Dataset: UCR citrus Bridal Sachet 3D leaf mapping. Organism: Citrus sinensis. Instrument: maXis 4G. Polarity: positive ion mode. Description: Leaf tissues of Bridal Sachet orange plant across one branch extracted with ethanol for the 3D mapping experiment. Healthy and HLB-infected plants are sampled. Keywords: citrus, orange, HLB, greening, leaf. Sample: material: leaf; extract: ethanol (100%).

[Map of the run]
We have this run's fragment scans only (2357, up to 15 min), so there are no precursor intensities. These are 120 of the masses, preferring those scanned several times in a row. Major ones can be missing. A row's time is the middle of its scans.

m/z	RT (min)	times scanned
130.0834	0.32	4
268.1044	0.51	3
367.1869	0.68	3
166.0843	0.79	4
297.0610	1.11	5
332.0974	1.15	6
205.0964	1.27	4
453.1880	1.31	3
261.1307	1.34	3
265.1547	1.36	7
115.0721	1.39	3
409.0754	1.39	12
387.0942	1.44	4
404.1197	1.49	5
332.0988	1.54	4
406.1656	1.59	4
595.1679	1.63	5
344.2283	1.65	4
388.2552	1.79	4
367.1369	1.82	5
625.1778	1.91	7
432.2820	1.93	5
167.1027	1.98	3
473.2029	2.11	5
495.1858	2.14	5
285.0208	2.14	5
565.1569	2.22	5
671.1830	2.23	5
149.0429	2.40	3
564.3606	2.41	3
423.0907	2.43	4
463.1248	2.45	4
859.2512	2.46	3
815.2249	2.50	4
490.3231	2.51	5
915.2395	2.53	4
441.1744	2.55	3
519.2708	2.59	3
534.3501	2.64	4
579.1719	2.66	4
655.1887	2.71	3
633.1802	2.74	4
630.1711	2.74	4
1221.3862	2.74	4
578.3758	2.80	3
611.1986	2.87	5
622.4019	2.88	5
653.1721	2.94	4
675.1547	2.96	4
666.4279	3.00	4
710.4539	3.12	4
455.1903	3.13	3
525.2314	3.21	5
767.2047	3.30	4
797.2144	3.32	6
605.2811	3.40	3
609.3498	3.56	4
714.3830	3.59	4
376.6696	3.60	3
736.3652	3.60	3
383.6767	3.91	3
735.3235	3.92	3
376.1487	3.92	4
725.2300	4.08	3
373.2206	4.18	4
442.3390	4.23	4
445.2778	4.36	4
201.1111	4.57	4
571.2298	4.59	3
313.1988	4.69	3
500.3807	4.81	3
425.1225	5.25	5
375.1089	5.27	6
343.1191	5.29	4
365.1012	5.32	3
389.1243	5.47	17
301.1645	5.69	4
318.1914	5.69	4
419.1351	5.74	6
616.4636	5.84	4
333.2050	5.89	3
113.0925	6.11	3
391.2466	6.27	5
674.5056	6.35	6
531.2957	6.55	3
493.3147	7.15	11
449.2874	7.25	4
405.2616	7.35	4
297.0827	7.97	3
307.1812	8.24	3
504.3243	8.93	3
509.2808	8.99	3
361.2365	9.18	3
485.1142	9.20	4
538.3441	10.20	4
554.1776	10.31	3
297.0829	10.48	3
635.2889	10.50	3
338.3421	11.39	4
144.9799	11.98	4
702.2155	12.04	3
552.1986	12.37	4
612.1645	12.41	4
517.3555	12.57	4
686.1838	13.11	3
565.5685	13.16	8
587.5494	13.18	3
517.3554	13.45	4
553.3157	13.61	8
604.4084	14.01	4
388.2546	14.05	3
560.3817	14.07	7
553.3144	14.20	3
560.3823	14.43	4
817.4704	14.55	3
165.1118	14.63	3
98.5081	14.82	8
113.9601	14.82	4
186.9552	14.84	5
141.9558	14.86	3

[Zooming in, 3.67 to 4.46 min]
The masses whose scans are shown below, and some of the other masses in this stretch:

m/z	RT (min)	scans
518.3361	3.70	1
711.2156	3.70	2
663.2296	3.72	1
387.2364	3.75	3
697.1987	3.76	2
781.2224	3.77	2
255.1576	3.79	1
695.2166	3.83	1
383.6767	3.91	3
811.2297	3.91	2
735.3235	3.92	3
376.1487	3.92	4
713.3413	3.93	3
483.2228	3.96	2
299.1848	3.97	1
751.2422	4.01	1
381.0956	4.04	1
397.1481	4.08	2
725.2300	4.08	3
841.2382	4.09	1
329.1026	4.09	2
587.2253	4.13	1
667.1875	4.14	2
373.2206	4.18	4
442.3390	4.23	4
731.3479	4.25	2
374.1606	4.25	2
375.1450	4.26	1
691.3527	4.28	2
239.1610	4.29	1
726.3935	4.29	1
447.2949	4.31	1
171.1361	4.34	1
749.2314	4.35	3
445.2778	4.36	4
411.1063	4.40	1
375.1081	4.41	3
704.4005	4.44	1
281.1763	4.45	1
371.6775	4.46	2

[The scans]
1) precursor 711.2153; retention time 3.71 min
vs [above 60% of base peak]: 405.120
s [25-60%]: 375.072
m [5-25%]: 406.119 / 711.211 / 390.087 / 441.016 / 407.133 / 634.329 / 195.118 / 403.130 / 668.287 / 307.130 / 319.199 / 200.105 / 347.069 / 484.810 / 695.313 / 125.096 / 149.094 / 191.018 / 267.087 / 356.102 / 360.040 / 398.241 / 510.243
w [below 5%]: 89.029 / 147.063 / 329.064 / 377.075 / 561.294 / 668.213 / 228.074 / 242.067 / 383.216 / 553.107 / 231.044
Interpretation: Likely formula C32H38O18 ([M+H]+, ion C32H39O18+). A better scan would help confirm this. Estimated probability 0.80.
Fragment ions: m/z 711.211 precursor; m/z 553.107 C20H25O18+; m/z 441.016 C13H13O17+; m/z 407.133 C20H23O9+; m/z 329.064 C17H13O7+; m/z 307.130 C20H19O3+; m/z 267.087 C13H15O6+; m/z 191.018 C6H7O7+; m/z 147.063 C6H11O4+; m/z 125.096 C8H13O+

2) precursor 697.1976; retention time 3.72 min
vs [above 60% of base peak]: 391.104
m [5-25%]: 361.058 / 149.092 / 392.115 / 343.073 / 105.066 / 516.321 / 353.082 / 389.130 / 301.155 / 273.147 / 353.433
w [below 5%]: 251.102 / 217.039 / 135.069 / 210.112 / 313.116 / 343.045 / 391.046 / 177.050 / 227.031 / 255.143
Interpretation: Tentative composition C31H37O18+. Estimated probability 0.61.
Fragment ions: m/z 391.046 C14H15O13+; m/z 389.130 C13H25O13+; m/z 361.058 C10H17O14+; m/z 343.045 C17H11O8+; m/z 301.155 C22H21O+; m/z 273.147 C17H21O3+; m/z 255.143 C10H23O7+; m/z 227.031 C13H7O4+

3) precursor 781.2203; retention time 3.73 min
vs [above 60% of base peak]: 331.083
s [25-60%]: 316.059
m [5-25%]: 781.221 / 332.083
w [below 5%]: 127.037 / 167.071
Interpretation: Tentative composition C35H41O20+. Estimated probability 0.82.
Fragment ions: m/z 781.221 precursor; m/z 331.083 C10H19O12+; m/z 167.071 C9H11O3+

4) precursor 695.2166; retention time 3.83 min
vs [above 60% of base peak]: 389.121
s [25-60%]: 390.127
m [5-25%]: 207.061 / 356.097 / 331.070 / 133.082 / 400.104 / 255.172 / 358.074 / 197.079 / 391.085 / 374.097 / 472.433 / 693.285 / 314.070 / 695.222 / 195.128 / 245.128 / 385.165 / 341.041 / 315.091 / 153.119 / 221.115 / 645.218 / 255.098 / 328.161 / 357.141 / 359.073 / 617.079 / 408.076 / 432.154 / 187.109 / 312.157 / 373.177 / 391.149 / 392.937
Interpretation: Tentative composition C32H39O17+. Estimated probability 0.57.
Fragment ions: m/z 695.222 precursor; m/z 391.149 C24H23O5+; m/z 391.085 C15H19O12+; m/z 389.121 C20H21O8+; m/z 385.165 C22H25O6+; m/z 373.177 C25H25O3+; m/z 359.073 C18H15O8+; m/z 357.141 C13H25O11+; m/z 315.091 C10H19O11+; m/z 255.172 C18H23O+; m/z 221.115 C13H17O3+; m/z 197.079 C10H13O4+

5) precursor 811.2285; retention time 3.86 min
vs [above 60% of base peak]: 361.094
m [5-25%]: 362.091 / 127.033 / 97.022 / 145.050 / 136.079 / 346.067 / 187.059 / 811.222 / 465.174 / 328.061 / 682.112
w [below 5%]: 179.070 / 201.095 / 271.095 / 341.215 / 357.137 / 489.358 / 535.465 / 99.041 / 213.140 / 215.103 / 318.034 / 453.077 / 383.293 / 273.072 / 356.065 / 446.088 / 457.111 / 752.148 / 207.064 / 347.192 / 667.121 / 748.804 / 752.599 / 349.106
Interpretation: Tentative composition C36H43O21+. A better scan would help confirm this. Estimated probability 0.79.
Fragment ions: m/z 811.222 precursor; m/z 465.174 C23H29O10+; m/z 457.111 C23H21O10+; m/z 453.077 C23H17O10+; m/z 361.094 C11H21O13+; m/z 357.137 C13H25O11+; m/z 349.106 C21H17O5+; m/z 273.072 C15H13O5+; m/z 271.095 C16H15O4+; m/z 207.064 C11H11O4+; m/z 187.059 C8H11O5+; m/z 179.070 C10H11O3+; m/z 145.050 C6H9O4+

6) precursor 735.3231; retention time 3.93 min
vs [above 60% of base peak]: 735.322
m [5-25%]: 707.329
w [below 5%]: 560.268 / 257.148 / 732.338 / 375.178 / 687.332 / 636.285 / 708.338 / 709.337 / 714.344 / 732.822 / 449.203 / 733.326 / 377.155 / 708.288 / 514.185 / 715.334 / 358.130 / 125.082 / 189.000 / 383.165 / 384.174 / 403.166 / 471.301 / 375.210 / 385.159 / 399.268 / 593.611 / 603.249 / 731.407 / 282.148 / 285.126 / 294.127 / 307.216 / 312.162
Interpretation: [M+Na]+ of C37H44N8O7; a weak lead is Citrusin II, CC1NC(=O)C2CCCN2C(=O)CNC(=O)CNC(=O)C(Cc2c[nH]c3ccccc23)NC(=O)C(Cc2ccccc2)NC(=O)C2CCCN2C1=O or something close to it. A better scan would help confirm this. Estimated probability 0.51.
Fragment ions: m/z 735.322 precursor; m/z 707.329 C36H44N8NaO6+ loss of CO; m/z 125.082 C5H9N4+

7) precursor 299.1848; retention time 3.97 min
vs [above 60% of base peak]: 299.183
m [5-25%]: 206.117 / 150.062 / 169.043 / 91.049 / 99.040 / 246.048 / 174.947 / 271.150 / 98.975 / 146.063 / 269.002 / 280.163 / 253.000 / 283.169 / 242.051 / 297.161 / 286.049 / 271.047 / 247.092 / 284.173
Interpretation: Tentative composition C16H27O5+. A better scan would help confirm this.

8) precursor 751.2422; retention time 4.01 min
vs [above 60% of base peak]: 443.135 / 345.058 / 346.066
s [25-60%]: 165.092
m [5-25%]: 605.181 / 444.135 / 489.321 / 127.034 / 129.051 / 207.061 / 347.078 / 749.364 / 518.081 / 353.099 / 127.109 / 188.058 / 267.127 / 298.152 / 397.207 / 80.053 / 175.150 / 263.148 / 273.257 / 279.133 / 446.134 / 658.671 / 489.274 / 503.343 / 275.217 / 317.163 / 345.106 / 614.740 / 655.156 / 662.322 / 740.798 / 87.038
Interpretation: Tentative composition C33H44NaO18+. A better scan would help confirm this. Estimated probability 0.79.
Fragment ions: m/z 605.181 C27H34NaO14+; m/z 397.207 C17H33O10+; m/z 347.078 C10H19O13+; m/z 345.106 C20H18NaO4+; m/z 279.133 C17H20NaO2+; m/z 263.148 C12H23O6+; m/z 207.061 C9H12NaO4+; m/z 165.092 C10H13O2+; m/z 129.051 C4H10NaO3+

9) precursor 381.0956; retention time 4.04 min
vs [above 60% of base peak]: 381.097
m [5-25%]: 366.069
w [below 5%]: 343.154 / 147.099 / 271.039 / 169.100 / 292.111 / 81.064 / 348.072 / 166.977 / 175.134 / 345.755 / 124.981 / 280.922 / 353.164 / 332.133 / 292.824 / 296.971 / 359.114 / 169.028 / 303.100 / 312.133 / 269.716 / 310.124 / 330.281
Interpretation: Composition C19H18NaO7+; not identified further. A better scan would help confirm this.

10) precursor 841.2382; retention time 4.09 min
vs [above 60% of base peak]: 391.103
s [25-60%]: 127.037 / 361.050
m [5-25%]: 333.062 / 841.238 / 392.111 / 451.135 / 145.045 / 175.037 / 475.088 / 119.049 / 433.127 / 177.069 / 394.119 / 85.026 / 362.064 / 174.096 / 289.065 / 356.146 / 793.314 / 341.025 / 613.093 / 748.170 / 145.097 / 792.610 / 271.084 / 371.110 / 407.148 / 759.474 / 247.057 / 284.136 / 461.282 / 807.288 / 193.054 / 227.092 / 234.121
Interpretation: Tentative composition C37H45O22+. A better scan would help confirm this. Estimated probability 0.79.
Fragment ions: m/z 841.238 precursor; m/z 433.127 C25H21O7+; m/z 407.148 C24H23O6+; m/z 391.103 C19H19O9+; m/z 371.110 C20H19O7+; m/z 247.057 C13H11O5+; m/z 227.092 C11H15O5+; m/z 177.069 C14H9+; m/z 175.037 C10H7O3+; m/z 119.049 C8H7O+

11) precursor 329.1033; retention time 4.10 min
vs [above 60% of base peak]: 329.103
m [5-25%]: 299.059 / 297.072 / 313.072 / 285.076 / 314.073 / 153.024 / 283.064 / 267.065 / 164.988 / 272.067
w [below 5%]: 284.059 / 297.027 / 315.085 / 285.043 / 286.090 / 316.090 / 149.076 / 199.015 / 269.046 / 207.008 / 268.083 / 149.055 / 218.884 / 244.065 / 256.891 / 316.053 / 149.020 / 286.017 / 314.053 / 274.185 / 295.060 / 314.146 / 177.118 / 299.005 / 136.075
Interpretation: Composition C18H17O6+; not identified further. A better scan would help confirm this.

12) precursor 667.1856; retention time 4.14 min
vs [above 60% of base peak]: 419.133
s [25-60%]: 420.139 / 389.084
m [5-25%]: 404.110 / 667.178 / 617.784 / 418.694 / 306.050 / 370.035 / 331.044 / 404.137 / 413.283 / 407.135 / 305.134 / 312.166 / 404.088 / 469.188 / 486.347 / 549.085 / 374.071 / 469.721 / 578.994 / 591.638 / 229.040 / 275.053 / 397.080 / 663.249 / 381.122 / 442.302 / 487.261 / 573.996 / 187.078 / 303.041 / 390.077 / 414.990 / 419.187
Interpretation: Tentative composition C30H35O17+. Estimated probability 0.57.
Fragment ions: m/z 667.178 precursor; m/z 549.085 C24H21O15+; m/z 419.133 C21H23O9+; m/z 397.080 C10H21O16+; m/z 389.084 C19H17O9+; m/z 381.122 C11H25O14+; m/z 331.044 C16H11O8+; m/z 275.053 C14H11O6+

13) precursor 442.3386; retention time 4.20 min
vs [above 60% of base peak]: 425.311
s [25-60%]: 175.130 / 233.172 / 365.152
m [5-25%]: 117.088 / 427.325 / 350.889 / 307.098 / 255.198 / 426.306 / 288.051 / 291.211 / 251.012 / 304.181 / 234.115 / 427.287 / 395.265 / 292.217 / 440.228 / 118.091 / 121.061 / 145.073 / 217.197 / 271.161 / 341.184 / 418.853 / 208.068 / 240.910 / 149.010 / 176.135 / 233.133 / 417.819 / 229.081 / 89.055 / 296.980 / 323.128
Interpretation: Tentative composition C21H48NO8+. A better scan would help confirm this. Much of the strong signal is not assigned to this ion.

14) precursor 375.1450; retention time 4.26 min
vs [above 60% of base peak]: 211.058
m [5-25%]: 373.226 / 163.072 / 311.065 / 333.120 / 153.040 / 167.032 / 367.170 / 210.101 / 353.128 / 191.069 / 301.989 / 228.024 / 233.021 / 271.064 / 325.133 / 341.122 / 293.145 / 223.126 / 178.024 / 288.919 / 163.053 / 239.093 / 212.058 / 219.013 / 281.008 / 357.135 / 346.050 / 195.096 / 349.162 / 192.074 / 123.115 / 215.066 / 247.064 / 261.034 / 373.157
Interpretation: Tentative composition C20H23O7+. A better scan would help confirm this. Estimated probability 0.80.
Ranked candidates for C20H22O7 [M+H]+: COc1ccc(C=CC(=O)c2c(O)cc(OC)c(OC)c2OC)cc1OC, p=5%; COc1cc(C=CC(=O)c2c(OC)cc(OC)c(OC)c2O)cc(OC)c1, p=4%; 5,6,7,3',4'-Pentamethoxyflavanone, COc1ccc(C2CC(=O)c3c(cc(OC)c(OC)c3OC)O2)cc1OC, p=3%; 3',4',5,7,8-Pentamethoxyflavanone, COc1ccc(C2CC(=O)c3c(OC)cc(OC)c(OC)c3O2)cc1OC, p=3%; not listed, p=85%
Fragment ions: m/z 357.135 C20H21O6+ loss of H2O; m/z 211.058 C10H11O5+; m/z 191.069 C11H11O3+; m/z 167.032 C8H7O4+; m/z 163.053 C13H7+; m/z 153.040 C4H9O6+; m/z 123.115 C9H15+

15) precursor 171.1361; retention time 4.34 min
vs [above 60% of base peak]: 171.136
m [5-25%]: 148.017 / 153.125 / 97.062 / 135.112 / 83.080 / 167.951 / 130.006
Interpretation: Composition C10H19O2+; not identified further. A better scan would help confirm this.

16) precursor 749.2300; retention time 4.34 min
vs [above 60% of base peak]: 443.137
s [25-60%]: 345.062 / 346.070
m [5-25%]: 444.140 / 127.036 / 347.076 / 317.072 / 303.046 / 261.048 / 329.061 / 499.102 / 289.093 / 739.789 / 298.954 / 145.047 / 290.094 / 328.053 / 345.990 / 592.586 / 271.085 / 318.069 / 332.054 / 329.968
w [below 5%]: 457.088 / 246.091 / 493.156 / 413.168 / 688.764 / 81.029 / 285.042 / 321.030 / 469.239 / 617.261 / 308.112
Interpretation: Tentative composition C35H41O18+. Estimated probability 0.81.
Fragment ions: m/z 617.261 C32H41O12+; m/z 499.102 C21H23O14+; m/z 493.156 C20H29O14+; m/z 443.137 C16H27O14+; m/z 317.072 C9H17O12+; m/z 303.046 C15H11O7+; m/z 289.093 C12H17O8+; m/z 285.042 C8H13O11+

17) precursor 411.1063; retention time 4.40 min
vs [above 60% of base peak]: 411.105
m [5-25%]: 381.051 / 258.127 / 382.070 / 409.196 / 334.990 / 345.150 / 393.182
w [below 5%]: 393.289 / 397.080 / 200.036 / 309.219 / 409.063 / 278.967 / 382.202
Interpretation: Tentative composition C20H20NaO8+. A better scan would help confirm this.

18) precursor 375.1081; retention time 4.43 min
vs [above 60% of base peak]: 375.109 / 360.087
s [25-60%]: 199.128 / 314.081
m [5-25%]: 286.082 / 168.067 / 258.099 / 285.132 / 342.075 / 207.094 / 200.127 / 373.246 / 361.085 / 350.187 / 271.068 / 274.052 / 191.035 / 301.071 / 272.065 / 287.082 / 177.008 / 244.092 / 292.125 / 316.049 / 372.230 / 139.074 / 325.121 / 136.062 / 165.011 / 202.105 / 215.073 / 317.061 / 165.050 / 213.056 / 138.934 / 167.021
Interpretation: Composition C19H19O8+; not identified further. A better scan would help confirm this.

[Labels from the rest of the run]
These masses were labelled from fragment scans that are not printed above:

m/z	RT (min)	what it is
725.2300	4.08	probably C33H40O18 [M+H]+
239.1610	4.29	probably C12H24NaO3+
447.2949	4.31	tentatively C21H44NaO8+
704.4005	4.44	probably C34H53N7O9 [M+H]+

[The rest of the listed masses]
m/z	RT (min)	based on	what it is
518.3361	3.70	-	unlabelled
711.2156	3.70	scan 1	probably C32H38O18 [M+H]+
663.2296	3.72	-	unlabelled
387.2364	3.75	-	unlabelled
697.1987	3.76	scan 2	tentatively C31H37O18+
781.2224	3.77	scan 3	tentatively C35H41O20+
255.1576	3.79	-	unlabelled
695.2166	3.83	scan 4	tentatively C32H39O17+
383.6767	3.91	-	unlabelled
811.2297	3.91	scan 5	tentatively C36H43O21+
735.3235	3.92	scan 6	tentatively Citrusin II or an isomer, C37H44N8O7 [M+Na]+
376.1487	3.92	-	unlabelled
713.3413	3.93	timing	probably [M+H]+ of the molecule that gives 735.3235 (tentatively Citrusin II or an isomer)
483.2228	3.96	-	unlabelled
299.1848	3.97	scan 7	tentatively C16H27O5+
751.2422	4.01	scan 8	tentatively C33H44NaO18+
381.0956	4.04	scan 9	probably C19H18NaO7+
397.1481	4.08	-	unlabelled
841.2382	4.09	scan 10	tentatively C37H45O22+
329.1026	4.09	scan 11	probably C18H17O6+
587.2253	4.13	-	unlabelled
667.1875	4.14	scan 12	tentatively C30H35O17+
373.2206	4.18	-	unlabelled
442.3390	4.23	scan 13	tentatively C21H48NO8+ (the spectrum may be mixed)
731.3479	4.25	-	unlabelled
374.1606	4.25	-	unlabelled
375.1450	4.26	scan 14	tentatively C20H23O7+
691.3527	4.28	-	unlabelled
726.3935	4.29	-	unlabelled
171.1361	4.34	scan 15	probably C10H19O2+
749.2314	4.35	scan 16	tentatively C35H41O18+
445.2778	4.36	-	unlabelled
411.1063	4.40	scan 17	tentatively C20H20NaO8+
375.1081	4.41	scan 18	probably C19H19O8+
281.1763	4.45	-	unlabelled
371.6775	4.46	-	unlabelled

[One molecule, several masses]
- At 3.92 min, 2 masses probably come from one molecule, tentatively Citrusin II or an isomer (C37H44N8O7): 735.3235 [M+Na]+ and 713.3413 [M+H]+.